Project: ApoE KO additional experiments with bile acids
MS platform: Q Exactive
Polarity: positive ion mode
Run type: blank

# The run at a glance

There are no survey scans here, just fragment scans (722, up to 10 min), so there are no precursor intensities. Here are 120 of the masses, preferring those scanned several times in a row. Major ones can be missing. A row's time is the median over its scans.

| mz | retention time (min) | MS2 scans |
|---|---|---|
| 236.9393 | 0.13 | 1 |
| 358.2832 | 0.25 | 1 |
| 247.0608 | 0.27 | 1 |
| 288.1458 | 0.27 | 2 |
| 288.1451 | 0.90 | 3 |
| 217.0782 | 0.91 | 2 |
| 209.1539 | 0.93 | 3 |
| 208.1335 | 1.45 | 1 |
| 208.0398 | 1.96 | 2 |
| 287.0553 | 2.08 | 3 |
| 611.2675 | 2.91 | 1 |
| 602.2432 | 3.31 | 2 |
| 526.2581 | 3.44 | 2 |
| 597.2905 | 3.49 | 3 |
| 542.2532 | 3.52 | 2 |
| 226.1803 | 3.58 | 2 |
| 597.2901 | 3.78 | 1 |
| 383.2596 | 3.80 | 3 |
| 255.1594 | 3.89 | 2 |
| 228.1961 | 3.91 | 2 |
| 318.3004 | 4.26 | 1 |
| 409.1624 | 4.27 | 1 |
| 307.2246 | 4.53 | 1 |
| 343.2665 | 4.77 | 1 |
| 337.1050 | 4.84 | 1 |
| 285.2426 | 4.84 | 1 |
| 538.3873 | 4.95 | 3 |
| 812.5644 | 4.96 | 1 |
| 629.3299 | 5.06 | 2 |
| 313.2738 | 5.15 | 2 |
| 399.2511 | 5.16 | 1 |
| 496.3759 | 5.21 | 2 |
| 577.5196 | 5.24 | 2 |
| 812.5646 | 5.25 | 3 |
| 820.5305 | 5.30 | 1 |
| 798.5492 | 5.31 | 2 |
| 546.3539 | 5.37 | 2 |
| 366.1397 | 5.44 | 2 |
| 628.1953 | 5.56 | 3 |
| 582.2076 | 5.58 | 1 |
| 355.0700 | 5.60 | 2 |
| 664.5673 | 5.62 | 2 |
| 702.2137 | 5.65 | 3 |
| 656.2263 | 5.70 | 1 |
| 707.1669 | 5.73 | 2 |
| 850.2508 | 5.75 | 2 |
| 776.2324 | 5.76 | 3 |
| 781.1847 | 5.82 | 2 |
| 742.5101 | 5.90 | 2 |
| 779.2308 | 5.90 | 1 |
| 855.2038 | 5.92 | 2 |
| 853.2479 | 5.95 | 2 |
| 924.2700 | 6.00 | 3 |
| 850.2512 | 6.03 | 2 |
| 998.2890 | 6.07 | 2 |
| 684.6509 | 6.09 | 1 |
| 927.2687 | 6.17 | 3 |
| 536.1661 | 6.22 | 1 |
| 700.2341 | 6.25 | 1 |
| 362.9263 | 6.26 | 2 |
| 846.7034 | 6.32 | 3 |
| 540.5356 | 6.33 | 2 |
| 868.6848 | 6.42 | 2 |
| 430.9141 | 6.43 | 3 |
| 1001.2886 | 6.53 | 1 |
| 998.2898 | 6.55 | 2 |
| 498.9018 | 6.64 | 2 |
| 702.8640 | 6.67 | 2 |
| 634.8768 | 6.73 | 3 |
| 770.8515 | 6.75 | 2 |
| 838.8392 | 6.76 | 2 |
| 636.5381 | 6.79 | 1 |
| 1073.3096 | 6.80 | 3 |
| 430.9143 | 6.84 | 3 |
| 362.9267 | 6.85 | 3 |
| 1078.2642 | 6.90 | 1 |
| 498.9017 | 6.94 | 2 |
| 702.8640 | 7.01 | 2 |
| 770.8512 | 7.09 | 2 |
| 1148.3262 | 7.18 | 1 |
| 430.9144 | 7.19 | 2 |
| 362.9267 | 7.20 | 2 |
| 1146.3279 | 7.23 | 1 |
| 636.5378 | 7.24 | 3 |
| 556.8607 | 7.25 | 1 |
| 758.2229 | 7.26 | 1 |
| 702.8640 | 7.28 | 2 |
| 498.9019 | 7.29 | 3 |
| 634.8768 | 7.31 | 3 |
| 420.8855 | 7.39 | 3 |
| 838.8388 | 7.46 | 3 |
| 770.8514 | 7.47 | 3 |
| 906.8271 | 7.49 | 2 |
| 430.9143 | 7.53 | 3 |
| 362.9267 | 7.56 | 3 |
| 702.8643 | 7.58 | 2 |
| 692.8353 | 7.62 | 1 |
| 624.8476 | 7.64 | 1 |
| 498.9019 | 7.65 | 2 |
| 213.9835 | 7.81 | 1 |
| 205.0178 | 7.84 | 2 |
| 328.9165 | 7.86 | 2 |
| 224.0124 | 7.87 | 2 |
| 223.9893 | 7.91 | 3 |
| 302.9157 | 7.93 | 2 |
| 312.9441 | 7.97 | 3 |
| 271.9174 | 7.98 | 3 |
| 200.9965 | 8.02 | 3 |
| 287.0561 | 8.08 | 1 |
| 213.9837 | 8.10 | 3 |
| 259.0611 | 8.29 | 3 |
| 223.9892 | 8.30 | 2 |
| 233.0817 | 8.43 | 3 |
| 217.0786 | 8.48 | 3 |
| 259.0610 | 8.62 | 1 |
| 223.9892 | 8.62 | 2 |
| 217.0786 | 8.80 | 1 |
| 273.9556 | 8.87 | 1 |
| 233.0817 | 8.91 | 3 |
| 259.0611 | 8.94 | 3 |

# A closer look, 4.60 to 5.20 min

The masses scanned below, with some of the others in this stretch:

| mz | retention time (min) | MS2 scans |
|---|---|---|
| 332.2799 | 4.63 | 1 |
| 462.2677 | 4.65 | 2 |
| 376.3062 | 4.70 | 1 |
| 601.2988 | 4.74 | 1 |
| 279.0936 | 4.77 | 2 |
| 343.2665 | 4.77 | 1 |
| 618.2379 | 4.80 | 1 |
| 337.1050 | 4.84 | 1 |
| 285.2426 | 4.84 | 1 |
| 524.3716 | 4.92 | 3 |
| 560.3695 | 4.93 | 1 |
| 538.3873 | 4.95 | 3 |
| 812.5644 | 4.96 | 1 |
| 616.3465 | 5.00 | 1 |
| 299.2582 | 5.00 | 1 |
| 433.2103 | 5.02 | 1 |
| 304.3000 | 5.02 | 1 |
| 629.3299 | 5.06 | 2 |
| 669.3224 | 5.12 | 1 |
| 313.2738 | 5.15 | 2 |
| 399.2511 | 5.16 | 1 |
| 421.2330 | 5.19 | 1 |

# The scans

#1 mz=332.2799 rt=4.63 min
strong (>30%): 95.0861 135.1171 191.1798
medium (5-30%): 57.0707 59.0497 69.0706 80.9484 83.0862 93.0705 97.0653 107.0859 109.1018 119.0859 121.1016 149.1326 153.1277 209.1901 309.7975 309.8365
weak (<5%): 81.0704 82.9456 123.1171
C18H38NO4+; most likely C18H34O4 as [M+NH4]+. No structure assigned.
Candidates for C18H34O4 [M+NH4]+, with the chance of each:
CC(C)CC(C)(C#CC(C)(CC(C)C)OCCO)OCCO, p=29%
not listed, p=71%
Peak assignments:
153.1277 = C10H17O+
149.1326 = C11H17+
135.1171 = C10H15+
123.1171 = C9H15+
121.1016 = C9H13+
119.0859 = C9H11+
109.1018 = C8H13+
107.0859 = C8H11+
97.0653 = C6H9O+
95.0861 = C7H11+
93.0705 = C7H9+
83.0862 = C6H11+
81.0704 = C6H9+
69.0706 = C5H9+
59.0497 = C3H7O+
57.0707 = C4H9+

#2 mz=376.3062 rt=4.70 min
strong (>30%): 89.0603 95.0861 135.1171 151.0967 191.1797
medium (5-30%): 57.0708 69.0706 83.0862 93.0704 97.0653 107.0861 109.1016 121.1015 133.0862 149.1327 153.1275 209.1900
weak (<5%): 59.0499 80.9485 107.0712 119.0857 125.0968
C20H42NO5+; most likely C20H38O5 as [M+NH4]+. No structure assigned.
Peak assignments:
191.1797 = C14H23+
153.1275 = C10H17O+
151.0967 = C6H15O4+
149.1327 = C11H17+
135.1171 = C10H15+
121.1015 = C9H13+
109.1016 = C8H13+
107.0861 = C8H11+
97.0653 = C6H9O+
95.0861 = C7H11+
93.0704 = C7H9+
83.0862 = C6H11+
69.0706 = C5H9+
59.0499 = C3H7O+
57.0708 = C4H9+

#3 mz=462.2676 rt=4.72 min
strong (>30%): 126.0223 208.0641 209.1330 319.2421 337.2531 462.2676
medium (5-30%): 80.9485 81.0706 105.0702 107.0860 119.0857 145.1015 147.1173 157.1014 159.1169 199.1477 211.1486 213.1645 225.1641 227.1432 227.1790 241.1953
Best ion formula, uncertain: C26H40NO4S+.
Peak assignments:
462.2676 = C26H40NO4S+ precursor
337.2531 = C24H33O+
319.2421 = C24H31+
241.1953 = C18H25+
227.1790 = C17H23+
227.1432 = C16H19O+
225.1641 = C17H21+
213.1645 = C16H21+
211.1486 = C16H19+
209.1330 = C16H17+
208.0641 = C7H14NO4S+
199.1477 = C15H19+
159.1169 = C12H15+
157.1014 = C12H13+
147.1173 = C11H15+
145.1015 = C11H13+
126.0223 = C2H8NO3S+
119.0857 = C9H11+
107.0860 = C8H11+
105.0702 = C8H9+
81.0706 = C6H9+

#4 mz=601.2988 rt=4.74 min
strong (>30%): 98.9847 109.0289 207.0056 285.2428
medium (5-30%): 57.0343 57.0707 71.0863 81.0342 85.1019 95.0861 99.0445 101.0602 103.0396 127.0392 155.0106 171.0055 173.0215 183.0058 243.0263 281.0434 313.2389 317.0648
A weak lead: PI 17:0, C26H49O13P, [M+H]+.
Peak assignments:
317.0648 = C9H18O10P+
313.2389 = C18H33O4+
285.2428 = C17H33O3+
281.0434 = C9H14O8P+
243.0263 = C6H12O8P+
207.0056 = C6H8O6P+
183.0058 = C4H8O6P+
173.0215 = C3H10O6P+
171.0055 = C3H8O6P+
155.0106 = C3H8O5P+
127.0392 = C6H7O3+
109.0289 = C6H5O2+
103.0396 = C4H7O3+
101.0602 = C5H9O2+
99.0445 = C5H7O2+
98.9847 = H4O4P+
95.0861 = C7H11+
85.1019 = C6H13+
81.0342 = C5H5O+
71.0863 = C5H11+
57.0707 = C4H9+
57.0343 = C3H5O+

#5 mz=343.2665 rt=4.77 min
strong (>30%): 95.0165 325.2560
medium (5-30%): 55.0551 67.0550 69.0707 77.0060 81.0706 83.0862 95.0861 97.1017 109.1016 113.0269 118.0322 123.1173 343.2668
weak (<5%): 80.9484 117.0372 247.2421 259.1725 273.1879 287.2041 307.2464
C20H39O2S+; most likely C20H38O2S as [M+H]+. No structure assigned.
Candidates for C20H38O2S [M+H]+, with the chance of each:
CCCCCC=CCC=CCCCCCCCCS(=O)CCO (in silico), p=18%
not listed, p=82%
Peak assignments:
343.2668 = C20H39O2S+ precursor
325.2560 = C20H37OS+ (loss of H2O)
307.2464 = C20H35S+ (loss of 2 H2O)
287.2041 = C16H31O2S+ (loss of C4H8)
123.1173 = C9H15+
109.1016 = C8H13+
97.1017 = C7H13+
95.0861 = C7H11+
95.0165 = C2H7O2S+
83.0862 = C6H11+
81.0706 = C6H9+
77.0060 = C2H5OS+
69.0707 = C5H9+
67.0550 = C5H7+
55.0551 = C4H7+

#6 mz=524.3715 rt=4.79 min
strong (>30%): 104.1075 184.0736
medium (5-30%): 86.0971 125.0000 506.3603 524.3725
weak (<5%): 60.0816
Level 3: LPC 18:0 | C26H54NO7P | [M+H]+. Branching and the place of the chain on the backbone are not determined.
Peak assignments:
524.3725 = C26H55NO7P+ precursor
506.3603 = C26H53NO6P+ (loss of H2O)
184.0736 = C5H15NO4P+
125.0000 = C2H6O4P+
104.1075 = C5H14NO+
86.0971 = C5H12N+
60.0816 = C3H10N+

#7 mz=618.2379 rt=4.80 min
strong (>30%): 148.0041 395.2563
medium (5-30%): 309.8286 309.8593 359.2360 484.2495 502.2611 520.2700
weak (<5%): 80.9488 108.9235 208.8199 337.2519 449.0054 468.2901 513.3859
[M+Na]+ of C26H45NO10S2; a weak lead is 3-Sulfocholyltaurine, CC(CCC(=O)NCCS(=O)(=O)O)C1CCC2C3C(O)CC4CC(OS(=O)(=O)O)CCC4(C)C3CC(O)C12C or something close to it. Class: Steroids and steroid derivatives.
Candidates for C26H45NO10S2 [M+Na]+, with the chance of each:
3-Sulfocholyltaurine, CC(CCC(=O)NCCS(=O)(=O)O)C1CCC2C3C(O)CC4CC(OS(=O)(=O)O)CCC4(C)C3CC(O)C12C, p=14%
CC(CCC(=O)NCCS(=O)(=O)O)C1CCC2C3C(OS(=O)(=O)O)CC4CC(O)CCC4(C)C3CC(O)C12C, p=9%
CC(CCC(=O)NCCS(=O)(=O)O)C1CCC2C3C(OS(=O)(=O)O)C(O)C4CC(O)CCC4(C)C3CCC12C, p=7%
not listed, p=70%
Peak assignments:
520.2700 = C26H43NNaO6S+ (loss of H2O4S)
502.2611 = C25H42O8S+•
337.2519 = C22H34NaO+

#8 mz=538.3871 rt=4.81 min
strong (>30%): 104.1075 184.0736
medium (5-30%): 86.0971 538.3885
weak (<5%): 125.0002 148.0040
Lipid: LPC 19:0 (C27H56NO7P, [M+H]+). The spectrum gives chain length, not branching or attachment site.
Peak assignments:
538.3885 = C27H57NO7P+ precursor
184.0736 = C5H15NO4P+
125.0002 = C2H6O4P+
104.1075 = C5H14NO+
86.0971 = C5H12N+

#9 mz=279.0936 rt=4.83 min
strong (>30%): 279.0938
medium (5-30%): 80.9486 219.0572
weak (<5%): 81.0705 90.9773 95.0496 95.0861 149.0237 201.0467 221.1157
Best ion formula, uncertain: C18H16OP+.

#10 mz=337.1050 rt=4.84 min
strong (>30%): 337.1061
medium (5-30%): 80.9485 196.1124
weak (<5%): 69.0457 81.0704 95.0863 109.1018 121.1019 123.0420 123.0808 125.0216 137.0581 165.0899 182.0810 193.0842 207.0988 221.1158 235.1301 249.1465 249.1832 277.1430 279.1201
C18H18NaO5+; most likely C18H18O5 as [M+Na]+. No structure assigned.

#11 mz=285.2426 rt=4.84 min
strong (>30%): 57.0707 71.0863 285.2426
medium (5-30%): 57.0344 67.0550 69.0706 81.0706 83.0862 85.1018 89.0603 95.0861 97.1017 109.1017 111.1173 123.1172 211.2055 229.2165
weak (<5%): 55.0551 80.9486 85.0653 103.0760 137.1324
C17H34O4, seen as [M+H-H2O]+: MG 14:0. The spectrum gives chain length, not branching or attachment site. Belongs to monoacylglycerol.
Peak assignments:
285.2426 = C17H33O3+ precursor
229.2165 = C14H29O2+ (loss of C3H4O)
211.2055 = C14H27O+ (loss of C3H6O2)
137.1324 = C10H17+
123.1172 = C9H15+
111.1173 = C8H15+
109.1017 = C8H13+
103.0760 = C5H11O2+
97.1017 = C7H13+
95.0861 = C7H11+
85.1018 = C6H13+
85.0653 = C5H9O+
83.0862 = C6H11+
81.0706 = C6H9+
71.0863 = C5H11+
69.0706 = C5H9+
67.0550 = C5H7+
57.0707 = C4H9+
57.0344 = C3H5O+
55.0551 = C4H7+

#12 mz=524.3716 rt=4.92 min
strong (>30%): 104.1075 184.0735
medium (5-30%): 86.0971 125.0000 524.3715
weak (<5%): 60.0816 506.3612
LPC 18:0, C26H54NO7P, [M+H]+; lysophosphatidylcholine by its class-specific fragments.
Peak assignments:
524.3715 = C26H55NO7P+ precursor
506.3612 = C26H53NO6P+ (loss of H2O)
184.0735 = C5H15NO4P+
125.0000 = C2H6O4P+
104.1075 = C5H14NO+
86.0971 = C5H12N+
60.0816 = C3H10N+

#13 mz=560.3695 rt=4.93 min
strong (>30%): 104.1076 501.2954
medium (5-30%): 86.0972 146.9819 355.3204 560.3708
Comes out with scan 8, and the two masses fit one molecule, C27H56NO7P, as [M+H]+ there and [M+Na]+ here. A weak lead: LPC 19:0, C27H56NO7P, [M+Na]+.
Peak assignments:
560.3708 = C27H56NNaO7P+ precursor
501.2954 = C24H47NaO7P+ (loss of C3H9N)
355.3204 = C22H43O3+
146.9819 = C2H5NaO4P+
104.1076 = C5H14NO+
86.0972 = C5H12N+

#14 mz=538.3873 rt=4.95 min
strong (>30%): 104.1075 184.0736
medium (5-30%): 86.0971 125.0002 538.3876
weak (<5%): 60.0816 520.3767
LPC 19:0, C27H56NO7P, [M+H]+; lysophosphatidylcholine by its class-specific fragments.
Peak assignments:
538.3876 = C27H57NO7P+ precursor
520.3767 = C27H55NO6P+ (loss of H2O)
184.0736 = C5H15NO4P+
125.0002 = C2H6O4P+
104.1075 = C5H14NO+
86.0971 = C5H12N+
60.0816 = C3H10N+

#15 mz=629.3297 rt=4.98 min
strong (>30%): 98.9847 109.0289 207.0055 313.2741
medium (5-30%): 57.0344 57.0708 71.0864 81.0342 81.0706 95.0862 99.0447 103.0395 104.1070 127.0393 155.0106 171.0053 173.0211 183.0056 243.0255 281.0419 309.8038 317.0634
Tentative formulas, best first: C28H54O13P+, score 0.73; C33H50NaO10+, score 0.17. Top candidate: [M+H]+ of C28H53O13P. Assuming C28H54O13P+: peaks explained: 317.0634 C9H18O10P+, 313.2741 C19H37O3+, 281.0419 C9H14O8P+, 207.0055 C6H8O6P+, 183.0056 C4H8O6P+, 173.0211 C3H10O6P+, 171.0053 C3H8O6P+, 155.0106 C3H8O5P+, 127.0393 C6H7O3+, 109.0289 C6H5O2+, 103.0395 C4H7O3+, 99.0447 C5H7O2+, 98.9847 H4O4P+, 95.0862 C7H11+, 81.0706 C6H9+, 81.0342 C5H5O+, 71.0864 C5H11+, 57.0708 C4H9+, 57.0344 C3H5O+.

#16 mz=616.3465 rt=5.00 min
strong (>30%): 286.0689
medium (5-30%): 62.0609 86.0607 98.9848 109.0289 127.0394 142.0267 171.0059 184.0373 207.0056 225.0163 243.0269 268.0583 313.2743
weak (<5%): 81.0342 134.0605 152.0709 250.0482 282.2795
Best ion formula, uncertain: C27H55NO12P+.
Peak assignments:
313.2743 = C19H37O3+
286.0689 = C8H17NO8P+
282.2795 = C18H36NO+
268.0583 = C8H15NO7P+
243.0269 = C6H12O8P+
225.0163 = C6H10O7P+
207.0056 = C6H8O6P+
184.0373 = C4H11NO5P+
171.0059 = C3H8O6P+
152.0709 = C8H10NO2+
142.0267 = C2H9NO4P+
127.0394 = C6H7O3+
109.0289 = C6H5O2+
98.9848 = H4O4P+
86.0607 = C4H8NO+
62.0609 = C2H8NO+

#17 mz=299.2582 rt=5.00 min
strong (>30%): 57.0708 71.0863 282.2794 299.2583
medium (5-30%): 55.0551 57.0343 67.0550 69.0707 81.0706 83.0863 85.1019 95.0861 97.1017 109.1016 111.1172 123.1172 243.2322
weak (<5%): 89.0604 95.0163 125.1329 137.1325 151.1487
The ion is C18H35O3+. Class: Glycerolipids.
Peak assignments:
299.2583 = C18H35O3+ precursor
243.2322 = C15H31O2+ (loss of C3H4O)
151.1487 = C11H19+
137.1325 = C10H17+
125.1329 = C9H17+
123.1172 = C9H15+
111.1172 = C8H15+
109.1016 = C8H13+
97.1017 = C7H13+
95.0861 = C7H11+
85.1019 = C6H13+
83.0863 = C6H11+
81.0706 = C6H9+
71.0863 = C5H11+
69.0707 = C5H9+
67.0550 = C5H7+
57.0708 = C4H9+
57.0343 = C3H5O+
55.0551 = C4H7+

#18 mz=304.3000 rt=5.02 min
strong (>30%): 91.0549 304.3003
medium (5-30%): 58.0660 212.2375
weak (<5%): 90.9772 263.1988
Benzododecinium, CCCCCCCCCCCC[N+](C)(C)Cc1ccccc1 or a close isomer (C21H38N, [M]+). Class: Benzene and substituted derivatives.
Peak assignments:
304.3003 = C21H38N+ precursor
212.2375 = C14H30N+ (loss of C7H8)
91.0549 = C7H7+
58.0660 = C3H8N+

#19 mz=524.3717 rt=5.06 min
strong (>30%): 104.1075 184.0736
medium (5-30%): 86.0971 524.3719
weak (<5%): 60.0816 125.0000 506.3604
Level 3: LPC 18:0 | C26H54NO7P | [M+H]+. Branching and the place of the chain on the backbone are not determined.
Peak assignments:
524.3719 = C26H55NO7P+ precursor
184.0736 = C5H15NO4P+
125.0000 = C2H6O4P+
104.1075 = C5H14NO+
86.0971 = C5H12N+
60.0816 = C3H10N+

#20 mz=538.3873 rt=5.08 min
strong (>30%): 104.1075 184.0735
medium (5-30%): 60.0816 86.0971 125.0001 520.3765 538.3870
Level 3: LPC 19:0 | C27H56NO7P | [M+H]+.
Peak assignments:
538.3870 = C27H57NO7P+ precursor
520.3765 = C27H55NO6P+ (loss of H2O)
184.0735 = C5H15NO4P+
125.0001 = C2H6O4P+
104.1075 = C5H14NO+
86.0971 = C5H12N+
60.0816 = C3H10N+

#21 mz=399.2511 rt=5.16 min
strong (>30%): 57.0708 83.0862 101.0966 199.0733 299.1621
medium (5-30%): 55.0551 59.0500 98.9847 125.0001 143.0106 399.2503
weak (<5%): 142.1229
Tri(butoxyethyl)phosphate, CCCCOCCOP(=O)(OCCOCCCC)OCCOCCCC; C18H39O7P, [M+H]+. No standard was run. Class: Organic phosphoric acids and derivatives.
Candidates for C18H39O7P [M+H]+, with the chance of each:
Tri(butoxyethyl)phosphate, CCCCOCCOP(=O)(OCCOCCCC)OCCOCCCC, p=97%
not listed, p=3%
Peak assignments:
399.2503 = C18H40O7P+ precursor
299.1621 = C12H28O6P+
199.0733 = C6H16O5P+
143.0106 = C2H8O5P+
125.0001 = C2H6O4P+
101.0966 = C6H13O+
98.9847 = H4O4P+
83.0862 = C6H11+
59.0500 = C3H7O+
57.0708 = C4H9+
55.0551 = C4H7+

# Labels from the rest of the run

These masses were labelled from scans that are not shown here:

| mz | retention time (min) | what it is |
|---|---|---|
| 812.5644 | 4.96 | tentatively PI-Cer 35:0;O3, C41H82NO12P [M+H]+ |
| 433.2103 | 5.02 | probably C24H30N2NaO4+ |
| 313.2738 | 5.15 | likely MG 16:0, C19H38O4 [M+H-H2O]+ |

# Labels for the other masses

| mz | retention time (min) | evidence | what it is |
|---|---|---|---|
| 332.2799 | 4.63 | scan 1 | probably C18H34O4 [M+NH4]+ |
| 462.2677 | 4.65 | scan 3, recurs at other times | tentatively C26H40NO4S+ (perhaps background, or a peak's tail) |
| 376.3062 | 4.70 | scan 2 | probably C20H38O5 [M+NH4]+ |
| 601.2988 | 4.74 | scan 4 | tentatively PI 17:0, C26H49O13P [M+H]+ |
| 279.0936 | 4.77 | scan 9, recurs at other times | tentatively C18H16OP+ (perhaps background, or a peak's tail) |
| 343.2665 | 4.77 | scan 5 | probably C20H38O2S [M+H]+ |
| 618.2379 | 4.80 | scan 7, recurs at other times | tentatively 3-Sulfocholyltaurine or an isomer, C26H45NO10S2 [M+Na]+ (perhaps background, or a peak's tail) |
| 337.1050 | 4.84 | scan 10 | probably C18H18O5 [M+Na]+ |
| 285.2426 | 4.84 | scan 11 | putatively MG 14:0, C17H34O4 [M+H-H2O]+ |
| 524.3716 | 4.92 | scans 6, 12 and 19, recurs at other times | LPC 18:0, C26H54NO7P [M+H]+ (perhaps background, or a peak's tail) |
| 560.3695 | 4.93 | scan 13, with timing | probably [M+Na]+ of the molecule that gives 538.3873 (LPC 19:0) |
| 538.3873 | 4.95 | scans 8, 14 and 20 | LPC 19:0, C27H56NO7P [M+H]+ |
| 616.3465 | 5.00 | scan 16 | tentatively C27H55NO12P+ |
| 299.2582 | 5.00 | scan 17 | C18H35O3+ |
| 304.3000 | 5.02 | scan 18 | Benzododecinium or an isomer, C21H38N [M]+, usually a lab contaminant |
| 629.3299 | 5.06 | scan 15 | unknown |
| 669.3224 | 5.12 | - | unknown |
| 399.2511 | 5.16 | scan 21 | Tri(butoxyethyl)phosphate, C18H39O7P [M+H]+, usually a lab contaminant |
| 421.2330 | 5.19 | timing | probably [M+Na]+ of the molecule that gives 399.2511 (Tri(butoxyethyl)phosphate), usually a lab contaminant |

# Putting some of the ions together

- At 4.95 min, 2 masses probably come from one molecule, LPC 19:0 (C27H56NO7P): 538.3873 [M+H]+ and 560.3695 [M+Na]+.
- At 5.16 min, 2 masses probably come from one molecule, Tri(butoxyethyl)phosphate (C18H39O7P), usually a lab contaminant: 399.2511 [M+H]+ and 421.2330 [M+Na]+.